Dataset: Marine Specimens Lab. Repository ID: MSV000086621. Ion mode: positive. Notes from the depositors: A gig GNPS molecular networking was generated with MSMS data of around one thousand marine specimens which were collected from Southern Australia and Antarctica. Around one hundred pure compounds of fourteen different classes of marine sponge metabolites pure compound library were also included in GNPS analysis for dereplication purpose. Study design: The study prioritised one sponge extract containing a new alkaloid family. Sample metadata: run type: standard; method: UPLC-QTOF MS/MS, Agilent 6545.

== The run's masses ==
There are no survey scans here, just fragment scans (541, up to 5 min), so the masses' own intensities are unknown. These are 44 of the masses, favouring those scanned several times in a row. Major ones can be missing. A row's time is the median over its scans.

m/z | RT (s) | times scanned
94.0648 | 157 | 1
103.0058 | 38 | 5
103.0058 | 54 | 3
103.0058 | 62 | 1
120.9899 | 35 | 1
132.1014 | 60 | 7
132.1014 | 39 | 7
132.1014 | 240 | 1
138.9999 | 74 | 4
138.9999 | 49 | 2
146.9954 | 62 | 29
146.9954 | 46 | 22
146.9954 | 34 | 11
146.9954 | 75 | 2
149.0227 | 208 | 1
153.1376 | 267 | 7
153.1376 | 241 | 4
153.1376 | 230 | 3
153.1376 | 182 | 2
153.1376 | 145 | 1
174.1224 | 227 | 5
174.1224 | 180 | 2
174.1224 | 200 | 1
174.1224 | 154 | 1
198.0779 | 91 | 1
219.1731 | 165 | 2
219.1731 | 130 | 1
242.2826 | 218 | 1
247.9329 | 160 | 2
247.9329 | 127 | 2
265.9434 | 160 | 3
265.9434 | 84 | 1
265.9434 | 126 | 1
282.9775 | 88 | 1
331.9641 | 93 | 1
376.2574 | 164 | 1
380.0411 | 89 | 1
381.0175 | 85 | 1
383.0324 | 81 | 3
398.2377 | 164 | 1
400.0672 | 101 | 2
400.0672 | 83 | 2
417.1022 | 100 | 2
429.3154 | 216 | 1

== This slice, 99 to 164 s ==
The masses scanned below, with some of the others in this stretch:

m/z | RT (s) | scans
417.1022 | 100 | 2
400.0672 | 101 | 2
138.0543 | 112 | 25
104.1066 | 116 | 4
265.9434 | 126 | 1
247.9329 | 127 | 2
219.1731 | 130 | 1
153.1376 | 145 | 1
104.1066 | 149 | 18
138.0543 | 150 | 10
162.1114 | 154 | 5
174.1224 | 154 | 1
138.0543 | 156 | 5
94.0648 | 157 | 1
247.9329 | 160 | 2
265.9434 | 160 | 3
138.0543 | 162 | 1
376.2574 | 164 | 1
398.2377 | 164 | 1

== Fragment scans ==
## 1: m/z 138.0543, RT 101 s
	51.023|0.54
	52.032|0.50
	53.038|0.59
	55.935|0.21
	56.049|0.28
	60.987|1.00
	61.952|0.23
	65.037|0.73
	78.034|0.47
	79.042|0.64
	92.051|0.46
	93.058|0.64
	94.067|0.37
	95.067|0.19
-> Ion formula C7H8NO2+; adduct and structure open. Confidence 1.00. Class: Pyridines and derivatives.
Peak assignments: m/z 92.051 C6H6N+; m/z 78.034 C5H4N+; m/z 65.037 C5H5+; m/z 56.049 C3H6N+; m/z 53.038 C4H5+; m/z 51.023 C4H3+

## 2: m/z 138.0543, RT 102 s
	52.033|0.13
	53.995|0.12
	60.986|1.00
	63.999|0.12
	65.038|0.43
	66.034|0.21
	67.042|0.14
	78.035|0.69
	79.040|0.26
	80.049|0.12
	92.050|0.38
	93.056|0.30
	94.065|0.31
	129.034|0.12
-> Ion formula C7H8NO2+; adduct and structure open. Confidence 1.00. Class: Pyridines and derivatives.
Peak assignments: m/z 94.065 C6H8N+; m/z 92.050 C6H6N+; m/z 80.049 C5H6N+; m/z 78.035 C5H4N+; m/z 66.034 C4H4N+; m/z 65.038 C5H5+

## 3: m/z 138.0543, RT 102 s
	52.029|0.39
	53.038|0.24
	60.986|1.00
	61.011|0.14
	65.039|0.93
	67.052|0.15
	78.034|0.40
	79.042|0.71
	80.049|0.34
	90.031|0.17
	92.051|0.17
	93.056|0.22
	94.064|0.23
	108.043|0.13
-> Ion formula C7H8NO2+; adduct and structure open. Confidence 1.00. Class: Pyridines and derivatives.
Peak assignments: m/z 94.064 C6H8N+; m/z 80.049 C5H6N+; m/z 78.034 C5H4N+; m/z 65.039 C5H5+; m/z 53.038 C4H5+

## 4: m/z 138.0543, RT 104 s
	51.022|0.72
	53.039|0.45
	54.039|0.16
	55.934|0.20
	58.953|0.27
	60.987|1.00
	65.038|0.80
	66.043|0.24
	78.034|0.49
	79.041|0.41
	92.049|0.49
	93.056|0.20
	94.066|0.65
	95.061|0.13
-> Ion formula C7H8NO2+; adduct and structure open. Confidence 1.00. Class: Pyridines and derivatives.
Peak assignments: m/z 94.066 C6H8N+; m/z 92.049 C6H6N+; m/z 78.034 C5H4N+; m/z 65.038 C5H5+; m/z 53.039 C4H5+; m/z 51.022 C4H3+

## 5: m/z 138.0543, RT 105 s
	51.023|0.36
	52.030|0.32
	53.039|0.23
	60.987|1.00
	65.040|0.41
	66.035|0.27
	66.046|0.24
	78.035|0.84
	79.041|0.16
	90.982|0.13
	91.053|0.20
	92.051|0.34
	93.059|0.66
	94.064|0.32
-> Ion formula C7H8NO2+; adduct and structure open. Confidence 1.00.
Peak assignments: m/z 92.051 C6H6N+; m/z 78.035 C5H4N+; m/z 66.035 C4H4N+; m/z 53.039 C4H5+; m/z 51.023 C4H3+

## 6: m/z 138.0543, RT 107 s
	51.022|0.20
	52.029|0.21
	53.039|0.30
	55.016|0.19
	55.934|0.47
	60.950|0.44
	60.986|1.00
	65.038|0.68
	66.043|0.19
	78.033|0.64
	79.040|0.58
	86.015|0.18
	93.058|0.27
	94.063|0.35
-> Ion formula C7H8NO2+; adduct and structure open. Confidence 1.00. Class: Pyridines and derivatives.
Peak assignments: m/z 78.033 C5H4N+; m/z 65.038 C5H5+; m/z 53.039 C4H5+; m/z 51.022 C4H3+

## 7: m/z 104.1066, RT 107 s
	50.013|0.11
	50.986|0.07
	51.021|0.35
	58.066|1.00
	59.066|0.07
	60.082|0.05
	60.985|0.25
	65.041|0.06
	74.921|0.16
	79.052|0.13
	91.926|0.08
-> Ion formula C5H14NO+; adduct and structure open. This scan alone may not settle the call. Some main peaks are unassigned, so the spectrum may be mixed.

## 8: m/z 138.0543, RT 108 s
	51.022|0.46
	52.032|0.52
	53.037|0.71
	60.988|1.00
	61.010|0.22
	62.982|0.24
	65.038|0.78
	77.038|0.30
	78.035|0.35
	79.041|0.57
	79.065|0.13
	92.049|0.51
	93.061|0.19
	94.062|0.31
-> Ion formula C7H8NO2+; adduct and structure open. Confidence 1.00. Class: Pyridines and derivatives.
Peak assignments: m/z 92.049 C6H6N+; m/z 78.035 C5H4N+; m/z 77.038 C6H5+; m/z 65.038 C5H5+; m/z 53.037 C4H5+; m/z 51.022 C4H3+

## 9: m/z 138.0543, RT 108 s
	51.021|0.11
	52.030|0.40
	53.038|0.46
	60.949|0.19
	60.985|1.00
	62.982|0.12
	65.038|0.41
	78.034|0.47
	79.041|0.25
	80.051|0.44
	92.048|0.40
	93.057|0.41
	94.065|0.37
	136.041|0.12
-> Ion formula C7H8NO2+; adduct and structure open. Confidence 1.00. Class: Pyridines and derivatives.
Peak assignments: m/z 94.065 C6H8N+; m/z 78.034 C5H4N+; m/z 65.038 C5H5+; m/z 53.038 C4H5+

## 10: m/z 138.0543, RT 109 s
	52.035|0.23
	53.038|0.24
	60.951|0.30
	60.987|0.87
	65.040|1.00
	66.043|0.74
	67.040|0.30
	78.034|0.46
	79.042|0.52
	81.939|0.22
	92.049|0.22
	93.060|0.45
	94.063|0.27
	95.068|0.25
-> Ion formula C7H8NO2+; adduct and structure open. This scan alone may not settle the call. Some main peaks are unassigned, so the spectrum may be mixed.

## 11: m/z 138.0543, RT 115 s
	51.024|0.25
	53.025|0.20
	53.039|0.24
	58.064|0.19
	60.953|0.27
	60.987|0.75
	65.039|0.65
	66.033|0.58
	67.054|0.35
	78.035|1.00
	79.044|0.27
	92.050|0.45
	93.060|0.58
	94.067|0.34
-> Ion formula C7H8NO2+; adduct and structure open. Confidence 1.00.
Peak assignments: m/z 92.050 C6H6N+; m/z 78.035 C5H4N+; m/z 67.054 C5H7+; m/z 66.033 C4H4N+; m/z 65.039 C5H5+; m/z 53.039 C4H5+; m/z 51.024 C4H3+

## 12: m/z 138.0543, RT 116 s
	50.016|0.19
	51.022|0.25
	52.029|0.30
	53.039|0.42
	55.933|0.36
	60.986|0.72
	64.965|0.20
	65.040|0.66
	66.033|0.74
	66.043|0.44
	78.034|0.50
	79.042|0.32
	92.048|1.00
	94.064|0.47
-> Ion formula C7H8NO2+; adduct and structure open. Confidence 1.00.
Peak assignments: m/z 94.064 C6H8N+; m/z 92.048 C6H6N+; m/z 78.034 C5H4N+; m/z 66.033 C4H4N+; m/z 53.039 C4H5+; m/z 51.022 C4H3+

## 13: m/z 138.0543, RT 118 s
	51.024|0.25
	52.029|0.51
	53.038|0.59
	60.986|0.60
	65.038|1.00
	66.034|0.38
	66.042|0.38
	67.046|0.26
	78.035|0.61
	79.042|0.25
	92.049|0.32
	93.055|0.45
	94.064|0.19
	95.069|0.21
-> Ion formula C7H8NO2+; adduct and structure open. Confidence 1.00. Class: Pyridines and derivatives.
Peak assignments: m/z 94.064 C6H8N+; m/z 92.049 C6H6N+; m/z 78.035 C5H4N+; m/z 66.034 C4H4N+; m/z 65.038 C5H5+; m/z 53.038 C4H5+; m/z 51.024 C4H3+

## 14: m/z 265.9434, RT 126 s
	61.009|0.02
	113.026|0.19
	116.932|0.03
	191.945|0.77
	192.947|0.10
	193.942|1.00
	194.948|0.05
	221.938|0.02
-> Reads as inorganic or metal-containing ion. Confidence 0.80.

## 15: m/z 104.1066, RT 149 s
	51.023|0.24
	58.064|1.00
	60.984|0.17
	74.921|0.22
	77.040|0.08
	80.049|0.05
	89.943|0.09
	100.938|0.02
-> Ion formula C5H14NO+; adduct and structure open. Confidence 1.00.
Peak assignments: m/z 58.064 C3H8N+

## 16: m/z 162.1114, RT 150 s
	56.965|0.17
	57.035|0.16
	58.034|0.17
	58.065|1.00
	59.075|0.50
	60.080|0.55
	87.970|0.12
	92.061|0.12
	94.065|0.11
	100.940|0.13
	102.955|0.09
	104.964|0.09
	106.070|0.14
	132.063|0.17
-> Ion formula C7H16NO3+; adduct and structure open. Confidence 0.99.
Peak assignments: m/z 94.065 C6H8N+; m/z 60.080 C3H10N+; m/z 58.065 C3H8N+; m/z 57.035 C3H5O+

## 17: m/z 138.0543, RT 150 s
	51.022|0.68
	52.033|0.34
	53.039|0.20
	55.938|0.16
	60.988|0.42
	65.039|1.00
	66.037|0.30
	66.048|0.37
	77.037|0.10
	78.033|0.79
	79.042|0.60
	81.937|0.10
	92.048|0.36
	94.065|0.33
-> Ion formula C7H8NO2+; adduct and structure open. Confidence 1.00.
Peak assignments: m/z 94.065 C6H8N+; m/z 92.048 C6H6N+; m/z 78.033 C5H4N+; m/z 77.037 C6H5+; m/z 65.039 C5H5+; m/z 53.039 C4H5+; m/z 51.022 C4H3+

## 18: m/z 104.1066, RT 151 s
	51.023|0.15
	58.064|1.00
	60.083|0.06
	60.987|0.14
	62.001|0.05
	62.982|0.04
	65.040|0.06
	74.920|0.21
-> Ion formula C5H14NO+; adduct and structure open. Confidence 1.00. Class: Organonitrogen compounds.
Peak assignments: m/z 58.064 C3H8N+

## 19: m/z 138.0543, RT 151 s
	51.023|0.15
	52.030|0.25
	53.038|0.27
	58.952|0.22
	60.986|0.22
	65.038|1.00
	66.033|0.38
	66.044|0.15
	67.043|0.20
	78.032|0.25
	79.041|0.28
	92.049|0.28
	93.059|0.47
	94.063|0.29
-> Ion formula C7H8NO2+; adduct and structure open. Confidence 1.00. Class: Pyridines and derivatives.
Peak assignments: m/z 92.049 C6H6N+; m/z 78.032 C5H4N+; m/z 66.033 C4H4N+; m/z 65.038 C5H5+; m/z 53.038 C4H5+; m/z 51.023 C4H3+

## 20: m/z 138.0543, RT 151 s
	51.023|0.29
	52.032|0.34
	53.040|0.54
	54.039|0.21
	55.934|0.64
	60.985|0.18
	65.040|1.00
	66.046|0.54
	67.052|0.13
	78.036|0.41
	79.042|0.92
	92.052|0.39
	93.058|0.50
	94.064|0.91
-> Ion formula C7H8NO2+; adduct and structure open. Confidence 1.00.
Peak assignments: m/z 94.064 C6H8N+; m/z 65.040 C5H5+; m/z 53.040 C4H5+; m/z 51.023 C4H3+

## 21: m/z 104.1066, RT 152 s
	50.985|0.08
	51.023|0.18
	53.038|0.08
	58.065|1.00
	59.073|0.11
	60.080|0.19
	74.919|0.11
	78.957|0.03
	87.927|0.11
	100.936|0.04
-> Ion formula C5H14NO+; adduct and structure open. Confidence 1.00. Class: Organonitrogen compounds.
Peak assignments: m/z 60.080 C3H10N+; m/z 58.065 C3H8N+; m/z 53.038 C4H5+

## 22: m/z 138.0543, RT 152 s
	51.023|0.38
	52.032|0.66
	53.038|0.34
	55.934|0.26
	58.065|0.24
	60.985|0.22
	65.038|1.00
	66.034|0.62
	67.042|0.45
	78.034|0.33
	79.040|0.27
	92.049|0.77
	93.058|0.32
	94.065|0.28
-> Ion formula C7H8NO2+; adduct and structure open. Confidence 1.00. Class: Pyridines and derivatives.
Peak assignments: m/z 94.065 C6H8N+; m/z 92.049 C6H6N+; m/z 78.034 C5H4N+; m/z 66.034 C4H4N+; m/z 65.038 C5H5+; m/z 53.038 C4H5+; m/z 51.023 C4H3+

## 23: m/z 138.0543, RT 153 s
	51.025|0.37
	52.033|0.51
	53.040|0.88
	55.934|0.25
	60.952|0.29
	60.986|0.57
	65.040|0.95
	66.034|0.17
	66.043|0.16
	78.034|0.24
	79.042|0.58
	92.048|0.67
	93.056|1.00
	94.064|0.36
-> Ion formula C7H8NO2+; adduct and structure open. Confidence 1.00.
Peak assignments: m/z 94.064 C6H8N+; m/z 92.048 C6H6N+; m/z 78.034 C5H4N+; m/z 66.034 C4H4N+; m/z 53.040 C4H5+

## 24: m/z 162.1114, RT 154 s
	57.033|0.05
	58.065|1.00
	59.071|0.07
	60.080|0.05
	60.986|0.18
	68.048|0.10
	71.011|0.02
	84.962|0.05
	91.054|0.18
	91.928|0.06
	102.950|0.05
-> Ion formula C7H16NO3+; adduct and structure open. Confidence 0.99.
Peak assignments: m/z 91.054 C7H7+; m/z 68.048 C4H6N+; m/z 60.080 C3H10N+; m/z 58.065 C3H8N+; m/z 57.033 C3H5O+

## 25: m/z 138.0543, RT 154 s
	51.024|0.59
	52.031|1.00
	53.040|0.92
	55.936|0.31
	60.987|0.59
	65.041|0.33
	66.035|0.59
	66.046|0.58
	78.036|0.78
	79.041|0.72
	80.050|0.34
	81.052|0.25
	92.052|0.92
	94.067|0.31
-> Ion formula C7H8NO2+; adduct and structure open. Confidence 1.00.
Peak assignments: m/z 80.050 C5H6N+; m/z 66.035 C4H4N+; m/z 53.040 C4H5+; m/z 51.024 C4H3+

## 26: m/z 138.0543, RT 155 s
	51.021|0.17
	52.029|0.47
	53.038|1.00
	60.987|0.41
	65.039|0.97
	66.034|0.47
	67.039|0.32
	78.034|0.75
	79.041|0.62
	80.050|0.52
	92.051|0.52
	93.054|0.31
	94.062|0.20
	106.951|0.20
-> Ion formula C7H8NO2+; adduct and structure open. Confidence 1.00. Class: Pyridines and derivatives.
Peak assignments: m/z 80.050 C5H6N+; m/z 78.034 C5H4N+; m/z 66.034 C4H4N+; m/z 65.039 C5H5+; m/z 53.038 C4H5+; m/z 51.021 C4H3+

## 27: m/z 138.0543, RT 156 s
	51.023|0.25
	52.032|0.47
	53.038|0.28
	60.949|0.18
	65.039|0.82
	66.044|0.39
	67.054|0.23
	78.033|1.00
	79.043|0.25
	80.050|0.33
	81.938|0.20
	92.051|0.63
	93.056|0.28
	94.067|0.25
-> Ion formula C7H8NO2+; adduct and structure open. Confidence 1.00. Class: Pyridines and derivatives.
Peak assignments: m/z 92.051 C6H6N+; m/z 80.050 C5H6N+; m/z 78.033 C5H4N+; m/z 67.054 C5H7+; m/z 65.039 C5H5+; m/z 53.038 C4H5+; m/z 51.023 C4H3+

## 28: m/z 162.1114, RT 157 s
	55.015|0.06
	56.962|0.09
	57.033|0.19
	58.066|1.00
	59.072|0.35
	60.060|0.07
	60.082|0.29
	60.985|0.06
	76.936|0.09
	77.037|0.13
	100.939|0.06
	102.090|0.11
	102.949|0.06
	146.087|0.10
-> Ion formula C7H16NO3+; adduct and structure open. Confidence 1.00.
Peak assignments: m/z 77.037 C6H5+; m/z 58.066 C3H8N+; m/z 57.033 C3H5O+

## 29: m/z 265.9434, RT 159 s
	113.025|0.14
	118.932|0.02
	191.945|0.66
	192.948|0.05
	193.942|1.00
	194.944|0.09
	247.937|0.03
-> Reads as inorganic or metal-containing ion. Confidence 0.80.

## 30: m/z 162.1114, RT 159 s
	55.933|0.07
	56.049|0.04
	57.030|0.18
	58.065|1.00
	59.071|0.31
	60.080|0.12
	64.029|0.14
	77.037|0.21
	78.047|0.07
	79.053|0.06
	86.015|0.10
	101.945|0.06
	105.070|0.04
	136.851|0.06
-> Ion formula C7H16NO3+; adduct and structure open. Confidence 1.00.
Peak assignments: m/z 79.053 C6H7+; m/z 77.037 C6H5+; m/z 60.080 C3H10N+; m/z 58.065 C3H8N+

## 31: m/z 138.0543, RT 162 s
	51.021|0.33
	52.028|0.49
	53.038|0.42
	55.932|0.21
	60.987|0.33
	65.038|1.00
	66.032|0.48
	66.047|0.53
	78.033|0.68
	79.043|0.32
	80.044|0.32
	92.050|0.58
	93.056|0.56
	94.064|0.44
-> Ion formula C7H8NO2+; adduct and structure open. Confidence 1.00.
Peak assignments: m/z 94.064 C6H8N+; m/z 92.050 C6H6N+; m/z 78.033 C5H4N+; m/z 66.032 C4H4N+; m/z 65.038 C5H5+; m/z 53.038 C4H5+

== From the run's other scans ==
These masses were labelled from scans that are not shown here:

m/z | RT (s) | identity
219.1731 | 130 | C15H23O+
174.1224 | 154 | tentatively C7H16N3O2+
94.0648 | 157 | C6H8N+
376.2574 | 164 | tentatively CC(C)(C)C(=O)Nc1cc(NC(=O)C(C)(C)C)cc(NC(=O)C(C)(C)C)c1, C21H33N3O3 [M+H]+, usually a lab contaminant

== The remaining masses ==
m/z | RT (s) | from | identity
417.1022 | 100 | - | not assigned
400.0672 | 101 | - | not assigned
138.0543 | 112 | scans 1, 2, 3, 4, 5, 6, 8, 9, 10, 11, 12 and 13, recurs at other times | C7H8NO2+ (perhaps background, or a peak's tail)
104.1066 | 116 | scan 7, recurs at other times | probably C5H14NO+ (the spectrum may be mixed) (perhaps background, or a peak's tail)
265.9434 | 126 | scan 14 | probably an inorganic or metal-containing ion
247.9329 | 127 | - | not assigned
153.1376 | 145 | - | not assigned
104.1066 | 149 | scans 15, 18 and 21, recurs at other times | C5H14NO+ (perhaps background, or a peak's tail)
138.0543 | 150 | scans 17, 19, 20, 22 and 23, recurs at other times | C7H8NO2+ (perhaps background, or a peak's tail)
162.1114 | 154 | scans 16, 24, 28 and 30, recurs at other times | C7H16NO3+ (perhaps background, or a peak's tail)
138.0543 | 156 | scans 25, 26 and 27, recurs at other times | C7H8NO2+ (perhaps background, or a peak's tail)
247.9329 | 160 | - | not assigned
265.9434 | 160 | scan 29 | probably an inorganic or metal-containing ion
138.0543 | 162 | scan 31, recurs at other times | C7H8NO2+ (perhaps background, or a peak's tail)
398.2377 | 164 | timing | probably [M+Na]+ of the molecule that gives 376.2574 (C21H33N3O3), usually a lab contaminant

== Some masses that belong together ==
- At 164 s, 2 masses probably come from one molecule, tentatively CC(C)(C)C(=O)Nc1cc(NC(=O)C(C)(C)C)cc(NC(=O)C(C)(C)C)c1 (C21H33N3O3), usually a lab contaminant: 376.2574 [M+H]+ and 398.2377 [M+Na]+.